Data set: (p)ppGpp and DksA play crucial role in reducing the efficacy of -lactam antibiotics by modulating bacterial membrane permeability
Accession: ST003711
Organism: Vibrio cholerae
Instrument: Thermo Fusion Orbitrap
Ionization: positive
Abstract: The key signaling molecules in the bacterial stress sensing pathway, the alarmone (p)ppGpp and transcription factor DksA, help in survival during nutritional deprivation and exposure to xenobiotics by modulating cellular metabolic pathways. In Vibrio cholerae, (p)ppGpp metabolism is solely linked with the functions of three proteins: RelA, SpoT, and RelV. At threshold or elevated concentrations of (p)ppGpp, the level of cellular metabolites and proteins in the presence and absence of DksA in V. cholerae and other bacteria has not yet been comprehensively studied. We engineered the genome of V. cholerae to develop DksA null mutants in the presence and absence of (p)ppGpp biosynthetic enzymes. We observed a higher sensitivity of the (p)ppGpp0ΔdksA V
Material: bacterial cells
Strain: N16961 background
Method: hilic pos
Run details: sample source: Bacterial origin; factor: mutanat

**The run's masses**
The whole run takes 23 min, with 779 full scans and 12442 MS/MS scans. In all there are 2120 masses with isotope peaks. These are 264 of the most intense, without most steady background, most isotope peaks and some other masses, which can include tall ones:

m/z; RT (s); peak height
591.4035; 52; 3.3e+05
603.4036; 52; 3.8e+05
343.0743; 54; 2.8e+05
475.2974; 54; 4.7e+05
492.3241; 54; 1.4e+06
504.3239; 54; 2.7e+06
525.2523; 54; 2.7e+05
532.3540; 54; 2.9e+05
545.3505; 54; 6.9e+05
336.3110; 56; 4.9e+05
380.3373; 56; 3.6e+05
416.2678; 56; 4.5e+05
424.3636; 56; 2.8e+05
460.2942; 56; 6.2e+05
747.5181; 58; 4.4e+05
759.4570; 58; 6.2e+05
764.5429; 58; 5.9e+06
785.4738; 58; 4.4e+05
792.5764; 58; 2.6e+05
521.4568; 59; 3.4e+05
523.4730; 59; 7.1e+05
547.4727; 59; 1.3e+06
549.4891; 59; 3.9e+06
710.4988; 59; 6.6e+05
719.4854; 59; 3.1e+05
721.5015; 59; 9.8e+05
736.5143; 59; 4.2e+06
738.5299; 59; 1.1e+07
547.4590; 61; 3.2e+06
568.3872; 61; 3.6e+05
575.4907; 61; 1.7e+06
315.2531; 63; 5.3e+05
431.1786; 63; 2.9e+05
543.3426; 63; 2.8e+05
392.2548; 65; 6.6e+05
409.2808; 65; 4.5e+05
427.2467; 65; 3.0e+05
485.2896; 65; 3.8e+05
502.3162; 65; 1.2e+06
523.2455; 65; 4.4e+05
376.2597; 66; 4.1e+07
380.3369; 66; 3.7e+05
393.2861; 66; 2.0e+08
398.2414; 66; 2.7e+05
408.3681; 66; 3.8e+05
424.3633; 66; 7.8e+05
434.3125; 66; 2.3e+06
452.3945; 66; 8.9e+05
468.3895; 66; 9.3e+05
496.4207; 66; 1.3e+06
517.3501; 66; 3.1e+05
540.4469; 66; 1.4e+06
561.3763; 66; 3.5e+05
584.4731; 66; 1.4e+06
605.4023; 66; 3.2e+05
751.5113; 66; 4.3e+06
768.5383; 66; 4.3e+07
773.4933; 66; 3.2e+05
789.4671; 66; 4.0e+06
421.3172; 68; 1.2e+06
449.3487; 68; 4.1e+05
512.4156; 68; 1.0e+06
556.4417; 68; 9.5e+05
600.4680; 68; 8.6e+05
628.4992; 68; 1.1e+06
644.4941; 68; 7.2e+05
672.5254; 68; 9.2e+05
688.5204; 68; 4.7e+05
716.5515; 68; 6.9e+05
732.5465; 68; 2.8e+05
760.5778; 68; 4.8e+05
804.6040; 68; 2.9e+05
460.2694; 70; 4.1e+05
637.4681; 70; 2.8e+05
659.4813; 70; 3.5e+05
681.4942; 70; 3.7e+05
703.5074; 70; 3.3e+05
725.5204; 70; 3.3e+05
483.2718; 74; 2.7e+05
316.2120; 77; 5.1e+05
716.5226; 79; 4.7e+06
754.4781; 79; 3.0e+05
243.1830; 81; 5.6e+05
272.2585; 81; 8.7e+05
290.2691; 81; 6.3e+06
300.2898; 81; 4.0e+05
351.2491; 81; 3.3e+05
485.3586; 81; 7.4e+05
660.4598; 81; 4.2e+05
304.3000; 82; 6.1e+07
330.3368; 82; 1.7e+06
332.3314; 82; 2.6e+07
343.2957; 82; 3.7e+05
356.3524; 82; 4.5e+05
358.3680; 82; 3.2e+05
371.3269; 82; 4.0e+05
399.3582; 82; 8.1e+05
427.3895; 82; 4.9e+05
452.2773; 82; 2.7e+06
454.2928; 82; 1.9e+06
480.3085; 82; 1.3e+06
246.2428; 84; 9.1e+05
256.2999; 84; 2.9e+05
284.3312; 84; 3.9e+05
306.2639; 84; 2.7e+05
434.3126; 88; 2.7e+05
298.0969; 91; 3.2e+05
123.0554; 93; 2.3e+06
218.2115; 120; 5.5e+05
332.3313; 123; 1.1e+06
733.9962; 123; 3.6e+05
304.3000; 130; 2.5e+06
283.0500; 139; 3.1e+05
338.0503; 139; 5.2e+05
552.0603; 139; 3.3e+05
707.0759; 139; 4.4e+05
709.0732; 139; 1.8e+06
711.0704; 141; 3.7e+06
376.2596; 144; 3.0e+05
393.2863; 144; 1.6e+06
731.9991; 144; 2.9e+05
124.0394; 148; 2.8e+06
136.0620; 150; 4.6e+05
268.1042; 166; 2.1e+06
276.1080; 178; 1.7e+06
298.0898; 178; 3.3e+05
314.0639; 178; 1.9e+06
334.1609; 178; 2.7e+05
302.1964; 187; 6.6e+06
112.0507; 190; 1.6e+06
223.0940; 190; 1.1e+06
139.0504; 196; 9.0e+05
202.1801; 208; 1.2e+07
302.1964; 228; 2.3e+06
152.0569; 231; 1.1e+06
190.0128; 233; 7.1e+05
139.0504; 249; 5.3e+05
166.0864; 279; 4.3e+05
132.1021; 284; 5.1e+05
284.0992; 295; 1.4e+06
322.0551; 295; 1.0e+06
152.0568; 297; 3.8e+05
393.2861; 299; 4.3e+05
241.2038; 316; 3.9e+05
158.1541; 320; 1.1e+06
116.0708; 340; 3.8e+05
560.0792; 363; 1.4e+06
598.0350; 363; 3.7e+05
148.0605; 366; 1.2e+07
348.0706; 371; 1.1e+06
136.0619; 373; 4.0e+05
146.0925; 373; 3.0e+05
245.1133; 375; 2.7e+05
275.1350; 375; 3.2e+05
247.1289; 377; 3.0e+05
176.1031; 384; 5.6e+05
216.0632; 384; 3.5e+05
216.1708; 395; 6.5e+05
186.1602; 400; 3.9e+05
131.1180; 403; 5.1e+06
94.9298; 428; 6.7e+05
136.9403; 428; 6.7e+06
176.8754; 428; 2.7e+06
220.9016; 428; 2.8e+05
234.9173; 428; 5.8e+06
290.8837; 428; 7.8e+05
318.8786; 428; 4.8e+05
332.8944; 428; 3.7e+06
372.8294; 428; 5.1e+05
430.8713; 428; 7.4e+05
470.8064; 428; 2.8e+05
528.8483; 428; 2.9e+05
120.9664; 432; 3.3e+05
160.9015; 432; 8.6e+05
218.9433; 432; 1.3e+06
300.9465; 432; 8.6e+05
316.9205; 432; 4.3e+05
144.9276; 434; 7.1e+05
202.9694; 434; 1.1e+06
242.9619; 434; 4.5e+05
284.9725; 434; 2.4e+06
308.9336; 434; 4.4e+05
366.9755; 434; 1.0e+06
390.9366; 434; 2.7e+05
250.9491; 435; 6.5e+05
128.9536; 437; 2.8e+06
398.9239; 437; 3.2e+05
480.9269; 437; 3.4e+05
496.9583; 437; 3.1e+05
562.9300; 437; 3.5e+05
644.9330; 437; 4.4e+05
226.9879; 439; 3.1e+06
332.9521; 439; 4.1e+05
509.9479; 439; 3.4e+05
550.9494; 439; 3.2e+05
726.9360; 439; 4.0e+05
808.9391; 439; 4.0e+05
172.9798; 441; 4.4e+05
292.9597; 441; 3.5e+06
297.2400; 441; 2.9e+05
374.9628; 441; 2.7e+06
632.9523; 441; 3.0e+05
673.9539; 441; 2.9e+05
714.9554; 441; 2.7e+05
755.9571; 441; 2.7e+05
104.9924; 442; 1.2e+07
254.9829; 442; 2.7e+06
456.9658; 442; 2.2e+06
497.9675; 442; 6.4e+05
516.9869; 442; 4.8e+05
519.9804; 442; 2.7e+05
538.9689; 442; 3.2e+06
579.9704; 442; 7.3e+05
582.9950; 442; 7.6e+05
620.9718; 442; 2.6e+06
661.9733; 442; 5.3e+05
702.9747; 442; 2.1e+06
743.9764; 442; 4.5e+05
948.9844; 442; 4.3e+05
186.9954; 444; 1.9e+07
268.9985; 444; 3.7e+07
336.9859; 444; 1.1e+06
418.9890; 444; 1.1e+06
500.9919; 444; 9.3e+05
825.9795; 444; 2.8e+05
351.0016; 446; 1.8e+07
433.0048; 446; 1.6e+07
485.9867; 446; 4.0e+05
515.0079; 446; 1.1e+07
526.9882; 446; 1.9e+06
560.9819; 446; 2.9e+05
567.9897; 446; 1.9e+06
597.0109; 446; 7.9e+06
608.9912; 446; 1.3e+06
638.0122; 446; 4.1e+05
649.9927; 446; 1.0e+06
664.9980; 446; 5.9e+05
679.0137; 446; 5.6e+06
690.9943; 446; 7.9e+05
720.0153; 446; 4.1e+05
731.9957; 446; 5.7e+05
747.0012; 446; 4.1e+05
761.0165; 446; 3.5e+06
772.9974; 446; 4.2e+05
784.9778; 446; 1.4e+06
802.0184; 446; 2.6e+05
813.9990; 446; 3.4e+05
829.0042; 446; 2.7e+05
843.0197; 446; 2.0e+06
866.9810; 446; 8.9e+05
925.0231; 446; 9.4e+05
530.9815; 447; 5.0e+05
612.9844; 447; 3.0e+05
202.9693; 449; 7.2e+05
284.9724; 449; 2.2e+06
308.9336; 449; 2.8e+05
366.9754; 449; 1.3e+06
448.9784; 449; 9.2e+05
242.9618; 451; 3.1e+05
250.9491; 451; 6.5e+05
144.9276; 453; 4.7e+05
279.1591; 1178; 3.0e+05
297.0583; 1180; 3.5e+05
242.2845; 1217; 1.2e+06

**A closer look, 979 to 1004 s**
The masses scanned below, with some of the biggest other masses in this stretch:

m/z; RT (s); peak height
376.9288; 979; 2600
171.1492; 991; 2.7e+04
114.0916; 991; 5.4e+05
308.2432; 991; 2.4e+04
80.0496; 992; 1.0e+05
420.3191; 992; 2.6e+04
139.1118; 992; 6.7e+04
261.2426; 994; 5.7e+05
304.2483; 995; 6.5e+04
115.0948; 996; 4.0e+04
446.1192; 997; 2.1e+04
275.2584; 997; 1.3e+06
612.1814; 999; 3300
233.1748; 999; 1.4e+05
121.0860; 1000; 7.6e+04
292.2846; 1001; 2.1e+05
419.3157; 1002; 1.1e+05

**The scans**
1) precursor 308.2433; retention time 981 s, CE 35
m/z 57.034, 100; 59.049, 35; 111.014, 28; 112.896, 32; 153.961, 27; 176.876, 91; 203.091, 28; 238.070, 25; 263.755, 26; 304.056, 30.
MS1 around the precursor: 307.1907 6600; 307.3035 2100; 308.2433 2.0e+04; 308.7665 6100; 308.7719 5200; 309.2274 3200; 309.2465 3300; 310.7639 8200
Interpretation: The ion is C15H34NO5+. This ion alone may not settle the call. Some main peaks are unassigned, so the spectrum may be mixed.

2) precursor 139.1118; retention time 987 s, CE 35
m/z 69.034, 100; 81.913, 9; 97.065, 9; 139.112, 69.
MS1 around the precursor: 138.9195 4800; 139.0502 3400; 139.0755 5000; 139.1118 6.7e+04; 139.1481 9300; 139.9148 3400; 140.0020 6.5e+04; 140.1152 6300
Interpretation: The ion is C9H15O+. (p = 1.00).
Fragment ions:
- 69.034: C4H5O+
- 97.065: C6H9O+
- 139.112: C9H15O+ (precursor)
Possible structures for C9H14O [M+H]+ (probability):
- Isophorone, CC1=CC(=O)CC(C)(C)C1 (0.37)
- 6-methyl-5-methylidenehept-2-en-4-one, C=C(C(=O)C=CC)C(C)C (0.03)
- none of these (0.60)

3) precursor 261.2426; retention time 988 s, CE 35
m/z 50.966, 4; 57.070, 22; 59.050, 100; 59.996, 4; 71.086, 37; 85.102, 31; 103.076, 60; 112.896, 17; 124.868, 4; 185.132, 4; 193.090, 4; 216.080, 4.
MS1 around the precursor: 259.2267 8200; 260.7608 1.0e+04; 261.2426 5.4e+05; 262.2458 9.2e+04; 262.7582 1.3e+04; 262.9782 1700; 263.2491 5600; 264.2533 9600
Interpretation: Ion C15H33O3+, likely [M+H]+ of C15H32O3; structure open. (p = 0.97).
Fragment ions:
- 57.070: C4H9+
- 59.050: C3H7O+
- 71.086: C5H11+
- 85.102: C6H13+
- 103.076: C5H11O2+
Possible structures for C15H32O3 [M+H]+ (probability):
- 1-[2-(2-methoxyethoxy)ethoxy]decane, CCCCCCCCCCOCCOCCOC (0.45)
- none of these (0.55)

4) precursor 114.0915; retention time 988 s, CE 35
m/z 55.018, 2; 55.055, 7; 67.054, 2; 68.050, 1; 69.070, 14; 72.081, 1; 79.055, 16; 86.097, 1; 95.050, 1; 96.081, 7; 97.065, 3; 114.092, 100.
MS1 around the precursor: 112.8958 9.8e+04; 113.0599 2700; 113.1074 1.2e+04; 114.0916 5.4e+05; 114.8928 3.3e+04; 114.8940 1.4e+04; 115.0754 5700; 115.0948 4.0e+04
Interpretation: The ion is C6H12NO+. (p = 1.00).
Fragment ions:
- 55.018: C3H3O+
- 55.055: C4H7+
- 67.054: C5H7+
- 68.050: C4H6N+
- 69.070: C5H9+
- 72.081: C4H10N+
- 79.055: C6H7+
- 86.097: C5H12N+
- 96.081: C6H10N+
- 97.065: C6H9O+
- 114.092: C6H12NO+ (precursor)

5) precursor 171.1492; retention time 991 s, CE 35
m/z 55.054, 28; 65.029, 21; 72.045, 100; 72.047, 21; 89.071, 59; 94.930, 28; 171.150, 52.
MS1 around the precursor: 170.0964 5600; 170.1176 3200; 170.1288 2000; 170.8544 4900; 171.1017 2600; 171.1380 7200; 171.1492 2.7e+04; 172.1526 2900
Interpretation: Ion C9H19N2O+, likely [M+H]+ of C9H18N2O; structure open. (p = 0.97).
Fragment ions:
- 55.054: C4H7+
- 72.045: C3H6NO+
- 89.071: C3H9N2O+
- 171.150: C9H19N2O+ (precursor)
Possible structures for C9H18N2O [M+H]+ (probability):
- 3-Cyclohexyl-1,1-dimethylurea, CN(C)C(=O)NC1CCCCC1 (0.33)
- N,N,4,4,6-pentamethyl-5,6-dihydro-1,3-oxazin-2-amine, CC1CC(C)(C)N=C(N(C)C)O1 (0.04)
- none of these (0.63)

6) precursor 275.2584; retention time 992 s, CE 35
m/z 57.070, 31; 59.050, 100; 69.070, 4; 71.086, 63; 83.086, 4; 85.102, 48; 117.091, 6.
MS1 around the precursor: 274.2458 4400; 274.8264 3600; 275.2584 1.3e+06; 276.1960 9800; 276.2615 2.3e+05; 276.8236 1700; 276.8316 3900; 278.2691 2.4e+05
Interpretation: Ion C16H35O3+, likely [M+H]+ of C16H34O3; structure open. (p = 0.99).
Fragment ions:
- 57.070: C4H9+
- 59.050: C3H7O+
- 69.070: C5H9+
- 71.086: C5H11+
- 85.102: C6H13+
- 117.091: C6H13O2+
Possible structures for C16H34O3 [M+H]+ (probability):
- 1-(1-decoxypropan-2-yloxy)propan-2-ol, CCCCCCCCCCOCC(C)OCC(C)O (0.11)
- CC(C)CCCC(C)CCOCC(C)OCC(C)O (in silico) (0.08)
- none of these (0.81)

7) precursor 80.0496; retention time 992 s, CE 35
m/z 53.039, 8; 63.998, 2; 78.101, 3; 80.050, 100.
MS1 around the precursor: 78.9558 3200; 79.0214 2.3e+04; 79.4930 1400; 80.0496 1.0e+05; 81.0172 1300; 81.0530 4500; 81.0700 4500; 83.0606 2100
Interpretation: The ion is C5H6N+. May be an in-source fragment. (p = 1.00).
Fragment ions:
- 53.039: C4H5+
- 80.050: C5H6N+ (precursor)

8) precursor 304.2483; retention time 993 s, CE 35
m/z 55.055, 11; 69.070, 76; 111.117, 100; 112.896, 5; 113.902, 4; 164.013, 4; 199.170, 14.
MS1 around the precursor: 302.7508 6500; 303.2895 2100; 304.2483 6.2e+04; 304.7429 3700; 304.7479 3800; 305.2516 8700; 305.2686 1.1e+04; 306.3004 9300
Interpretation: The ion is C16H34NO4+. (p = 1.00).
Fragment ions:
- 55.055: C4H7+
- 69.070: C5H9+
- 111.117: C8H15+
- 199.170: C12H23O2+

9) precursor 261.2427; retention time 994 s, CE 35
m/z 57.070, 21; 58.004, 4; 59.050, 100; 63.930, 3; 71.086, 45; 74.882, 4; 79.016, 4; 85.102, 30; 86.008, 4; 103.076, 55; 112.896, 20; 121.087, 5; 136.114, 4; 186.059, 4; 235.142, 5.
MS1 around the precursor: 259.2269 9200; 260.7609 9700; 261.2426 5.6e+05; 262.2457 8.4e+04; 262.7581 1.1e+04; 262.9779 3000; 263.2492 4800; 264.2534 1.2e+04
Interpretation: Ion C15H33O3+, likely [M+H]+ of C15H32O3; structure open. (p = 0.96).
Fragment ions:
- 57.070: C4H9+
- 59.050: C3H7O+
- 71.086: C5H11+
- 85.102: C6H13+
- 103.076: C5H11O2+
- 121.087: C5H13O3+
Possible structures for C15H32O3 [M+H]+ (probability):
- 1-[2-(2-methoxyethoxy)ethoxy]decane, CCCCCCCCCCOCCOCCOC (0.45)
- none of these (0.55)

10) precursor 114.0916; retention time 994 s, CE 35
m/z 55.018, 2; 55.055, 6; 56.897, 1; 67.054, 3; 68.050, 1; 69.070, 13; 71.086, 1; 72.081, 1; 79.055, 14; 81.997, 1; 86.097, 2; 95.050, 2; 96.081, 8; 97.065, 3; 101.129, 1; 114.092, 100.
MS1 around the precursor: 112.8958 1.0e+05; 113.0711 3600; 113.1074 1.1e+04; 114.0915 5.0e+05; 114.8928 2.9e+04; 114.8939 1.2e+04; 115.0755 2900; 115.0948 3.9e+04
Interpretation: The ion is C6H12NO+. (p = 1.00).
Fragment ions:
- 55.018: C3H3O+
- 55.055: C4H7+
- 67.054: C5H7+
- 68.050: C4H6N+
- 69.070: C5H9+
- 71.086: C5H11+
- 72.081: C4H10N+
- 79.055: C6H7+
- 86.097: C5H12N+
- 96.081: C6H10N+
- 97.065: C6H9O+
- 114.092: C6H12NO+ (precursor)

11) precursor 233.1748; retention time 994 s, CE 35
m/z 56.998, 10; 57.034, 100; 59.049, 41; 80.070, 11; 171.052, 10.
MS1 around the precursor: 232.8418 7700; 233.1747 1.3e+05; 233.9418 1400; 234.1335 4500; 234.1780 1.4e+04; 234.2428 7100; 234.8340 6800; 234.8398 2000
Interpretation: The ion is C12H25O4+. (p = 0.97).
Fragment ions:
- 56.998: C2HO2+
- 57.034: C3H5O+
- 59.049: C3H7O+
Possible structures (probability):
- 3-[3-(3-prop-2-enoxypropoxy)propoxy]propan-1-ol, C=CCOCCCOCCCOCCCO as [M+H]+ (0.06)
- Tetrapropylene glycol, CC(O)COC(C)COC(C)COC(C)CO as [M+H-H2O]+ (0.05)
- CC=COC(C)COCC(C)OCC(C)O as [M+H]+ (in silico) (0.03)
- none of these (0.86)

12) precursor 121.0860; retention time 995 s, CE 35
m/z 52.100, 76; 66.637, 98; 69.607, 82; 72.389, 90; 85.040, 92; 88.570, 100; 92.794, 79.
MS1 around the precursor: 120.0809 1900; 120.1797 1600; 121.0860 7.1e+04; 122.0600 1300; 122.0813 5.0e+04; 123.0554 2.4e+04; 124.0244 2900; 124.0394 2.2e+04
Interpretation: Ion formula probably C5H13O3+. A better scan would help confirm this. Some main peaks are unassigned, so the spectrum may be mixed.

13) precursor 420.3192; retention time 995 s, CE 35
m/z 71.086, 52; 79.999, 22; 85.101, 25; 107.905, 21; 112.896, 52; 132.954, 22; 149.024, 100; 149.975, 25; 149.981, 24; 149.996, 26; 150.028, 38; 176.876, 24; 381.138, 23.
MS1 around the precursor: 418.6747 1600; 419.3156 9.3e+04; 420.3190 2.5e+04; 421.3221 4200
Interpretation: The ion is C26H43O4+. What was isolated is the M+1 isotope of that ion.

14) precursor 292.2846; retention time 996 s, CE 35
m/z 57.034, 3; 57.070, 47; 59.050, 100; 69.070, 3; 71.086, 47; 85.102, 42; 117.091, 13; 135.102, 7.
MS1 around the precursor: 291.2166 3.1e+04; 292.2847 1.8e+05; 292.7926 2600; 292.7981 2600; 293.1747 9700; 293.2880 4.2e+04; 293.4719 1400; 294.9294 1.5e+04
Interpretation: Ion C16H38NO3+, likely [M+NH4]+ of C16H34O3; structure open. (p = 0.95).
Fragment ions:
- 57.070: C4H9+
- 59.050: C3H7O+
- 71.086: C5H11+
- 85.102: C6H13+
- 117.091: C6H13O2+
- 135.102: C6H15O3+

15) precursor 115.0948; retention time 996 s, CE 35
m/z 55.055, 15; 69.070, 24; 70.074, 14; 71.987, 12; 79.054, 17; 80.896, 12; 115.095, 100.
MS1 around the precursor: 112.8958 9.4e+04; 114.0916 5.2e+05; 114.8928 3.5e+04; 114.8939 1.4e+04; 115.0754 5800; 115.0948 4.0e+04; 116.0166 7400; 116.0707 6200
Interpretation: The ion is C6H12NO+. What was isolated is the M+1 isotope of that ion. (p = 0.98) The spectrum may be mixed.

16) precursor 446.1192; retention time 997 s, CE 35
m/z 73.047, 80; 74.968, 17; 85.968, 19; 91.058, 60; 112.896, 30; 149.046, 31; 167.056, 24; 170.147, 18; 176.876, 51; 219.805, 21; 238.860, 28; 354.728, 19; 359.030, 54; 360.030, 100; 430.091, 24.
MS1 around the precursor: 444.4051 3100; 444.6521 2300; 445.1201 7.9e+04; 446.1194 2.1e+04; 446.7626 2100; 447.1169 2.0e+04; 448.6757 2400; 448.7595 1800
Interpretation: Reads as siloxane background ion. (p = 0.95)

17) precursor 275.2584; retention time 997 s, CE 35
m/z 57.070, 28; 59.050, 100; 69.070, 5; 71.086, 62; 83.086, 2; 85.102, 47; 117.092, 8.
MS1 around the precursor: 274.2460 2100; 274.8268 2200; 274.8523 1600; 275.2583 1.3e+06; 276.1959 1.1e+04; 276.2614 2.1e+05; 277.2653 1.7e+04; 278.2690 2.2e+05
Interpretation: Ion C16H35O3+, likely [M+H]+ of C16H34O3; structure open. (p = 0.99).
Fragment ions:
- 57.070: C4H9+
- 59.050: C3H7O+
- 69.070: C5H9+
- 71.086: C5H11+
- 85.102: C6H13+
- 117.092: C6H13O2+
Possible structures for C16H34O3 [M+H]+ (probability):
- 1-(1-decoxypropan-2-yloxy)propan-2-ol, CCCCCCCCCCOCC(C)OCC(C)O (0.11)
- CC(C)CCCC(C)CCOCC(C)OCC(C)O (in silico) (0.08)
- none of these (0.81)

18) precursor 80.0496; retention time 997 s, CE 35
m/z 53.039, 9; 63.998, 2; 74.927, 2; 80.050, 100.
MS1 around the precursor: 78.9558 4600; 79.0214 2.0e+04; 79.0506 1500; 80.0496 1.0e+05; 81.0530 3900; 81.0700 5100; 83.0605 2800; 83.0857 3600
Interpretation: The ion is C5H6N+. (p = 0.98).
Fragment ions:
- 53.039: C4H5+
- 80.050: C5H6N+ (precursor)

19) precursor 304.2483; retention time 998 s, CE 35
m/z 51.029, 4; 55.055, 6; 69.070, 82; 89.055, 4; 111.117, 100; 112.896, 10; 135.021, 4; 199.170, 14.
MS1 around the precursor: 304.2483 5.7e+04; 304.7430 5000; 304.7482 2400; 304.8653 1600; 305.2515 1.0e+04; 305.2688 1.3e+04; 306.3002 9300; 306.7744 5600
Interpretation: Best structure, with high confidence: 2,2,4-Trimethyl-1,3-pentadienol diisobutyrate, CC(C)C(=O)OCC(C)(C)C(OC(=O)C(C)C)C(C)C (C16H30O4, [M+NH4]+). (p = 0.91). Class: Carboxylic acids and derivatives.
Fragment ions:
- 55.055: C4H7+
- 69.070: C5H9+
- 111.117: C8H15+
- 199.170: C12H23O2+
Possible structures for C16H30O4 [M+NH4]+ (probability):
- 2,2,4-Trimethyl-1,3-pentadienol diisobutyrate, CC(C)C(=O)OCC(C)(C)C(OC(=O)C(C)C)C(C)C (0.91)
- none of these (0.09)

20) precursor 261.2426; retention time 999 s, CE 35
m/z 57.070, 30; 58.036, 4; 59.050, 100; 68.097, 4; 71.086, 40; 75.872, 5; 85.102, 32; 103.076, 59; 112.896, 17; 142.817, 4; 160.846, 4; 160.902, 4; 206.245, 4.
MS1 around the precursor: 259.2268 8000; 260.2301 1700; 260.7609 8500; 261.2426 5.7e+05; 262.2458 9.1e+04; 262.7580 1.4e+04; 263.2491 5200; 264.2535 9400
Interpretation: Ion C15H33O3+, likely [M+H]+ of C15H32O3; structure open. (p = 0.97).
Fragment ions:
- 57.070: C4H9+
- 59.050: C3H7O+
- 71.086: C5H11+
- 85.102: C6H13+
- 103.076: C5H11O2+
Possible structures for C15H32O3 [M+H]+ (probability):
- 1-[2-(2-methoxyethoxy)ethoxy]decane, CCCCCCCCCCOCCOCCOC (0.45)
- none of these (0.55)

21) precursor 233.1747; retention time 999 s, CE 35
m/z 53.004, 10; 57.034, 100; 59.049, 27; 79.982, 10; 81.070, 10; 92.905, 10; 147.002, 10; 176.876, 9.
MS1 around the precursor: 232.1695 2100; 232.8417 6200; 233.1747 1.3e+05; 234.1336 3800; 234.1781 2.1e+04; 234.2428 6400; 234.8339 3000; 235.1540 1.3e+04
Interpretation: The ion is C12H25O4+. (p = 0.98).
Fragment ions:
- 57.034: C3H5O+
- 59.049: C3H7O+
- 81.070: C6H9+
Possible structures (probability):
- C=CCOCC(C)OCC(C)OCC(C)O as [M+H]+ (0.05)
- Tetrapropylene glycol, CC(O)COC(C)COC(C)COC(C)CO as [M+H-H2O]+ (0.05)
- none of these (0.90)

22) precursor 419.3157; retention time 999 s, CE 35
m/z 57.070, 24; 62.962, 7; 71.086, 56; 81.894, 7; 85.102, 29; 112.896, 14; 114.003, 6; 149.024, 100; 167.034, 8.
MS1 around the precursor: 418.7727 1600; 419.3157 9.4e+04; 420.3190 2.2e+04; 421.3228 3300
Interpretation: Precursor ion composition C26H43O4+; no structure assigned.
Fragment ions:
- 57.070: C4H9+
- 71.086: C5H11+
- 85.102: C6H13+
- 149.024: C8H5O3+
- 167.034: C8H7O4+

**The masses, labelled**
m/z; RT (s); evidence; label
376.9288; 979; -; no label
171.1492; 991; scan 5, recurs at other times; probably C9H18N2O [M+H]+ (perhaps background, or a peak's tail)
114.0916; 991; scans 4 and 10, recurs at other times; C6H12NO+ (perhaps background, or a peak's tail)
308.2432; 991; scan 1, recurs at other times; probably C15H34NO5+ (the spectrum may be mixed) (perhaps background, or a peak's tail)
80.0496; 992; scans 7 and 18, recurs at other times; C5H6N+ (perhaps background, or a peak's tail)
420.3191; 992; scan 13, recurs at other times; perhaps an isotope peak of C26H43O4+ (perhaps background, or a peak's tail)
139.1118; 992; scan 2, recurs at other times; C9H15O+ (perhaps background, or a peak's tail)
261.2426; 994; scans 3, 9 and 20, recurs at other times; probably C15H32O3 [M+H]+ (perhaps background, or a peak's tail)
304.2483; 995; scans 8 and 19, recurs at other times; 2,2,4-Trimethyl-1,3-pentadienol diisobutyrate, C16H30O4 [M+NH4]+, usually a lab contaminant (perhaps background, or a peak's tail)
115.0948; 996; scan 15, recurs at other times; perhaps an isotope peak of C6H12NO+ (perhaps background, or a peak's tail)
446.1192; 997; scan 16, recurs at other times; probably a siloxane background ion (perhaps background, or a peak's tail)
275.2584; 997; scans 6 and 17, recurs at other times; probably C16H34O3 [M+H]+ (perhaps background, or a peak's tail)
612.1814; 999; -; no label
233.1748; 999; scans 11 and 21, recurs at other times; C12H25O4+ (perhaps background, or a peak's tail)
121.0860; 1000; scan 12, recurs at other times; tentatively C5H13O3+ (the spectrum may be mixed) (perhaps background, or a peak's tail)
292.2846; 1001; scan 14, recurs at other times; probably C16H34O3 [M+NH4]+ (perhaps background, or a peak's tail)
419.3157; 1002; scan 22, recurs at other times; C26H43O4+ (perhaps background, or a peak's tail)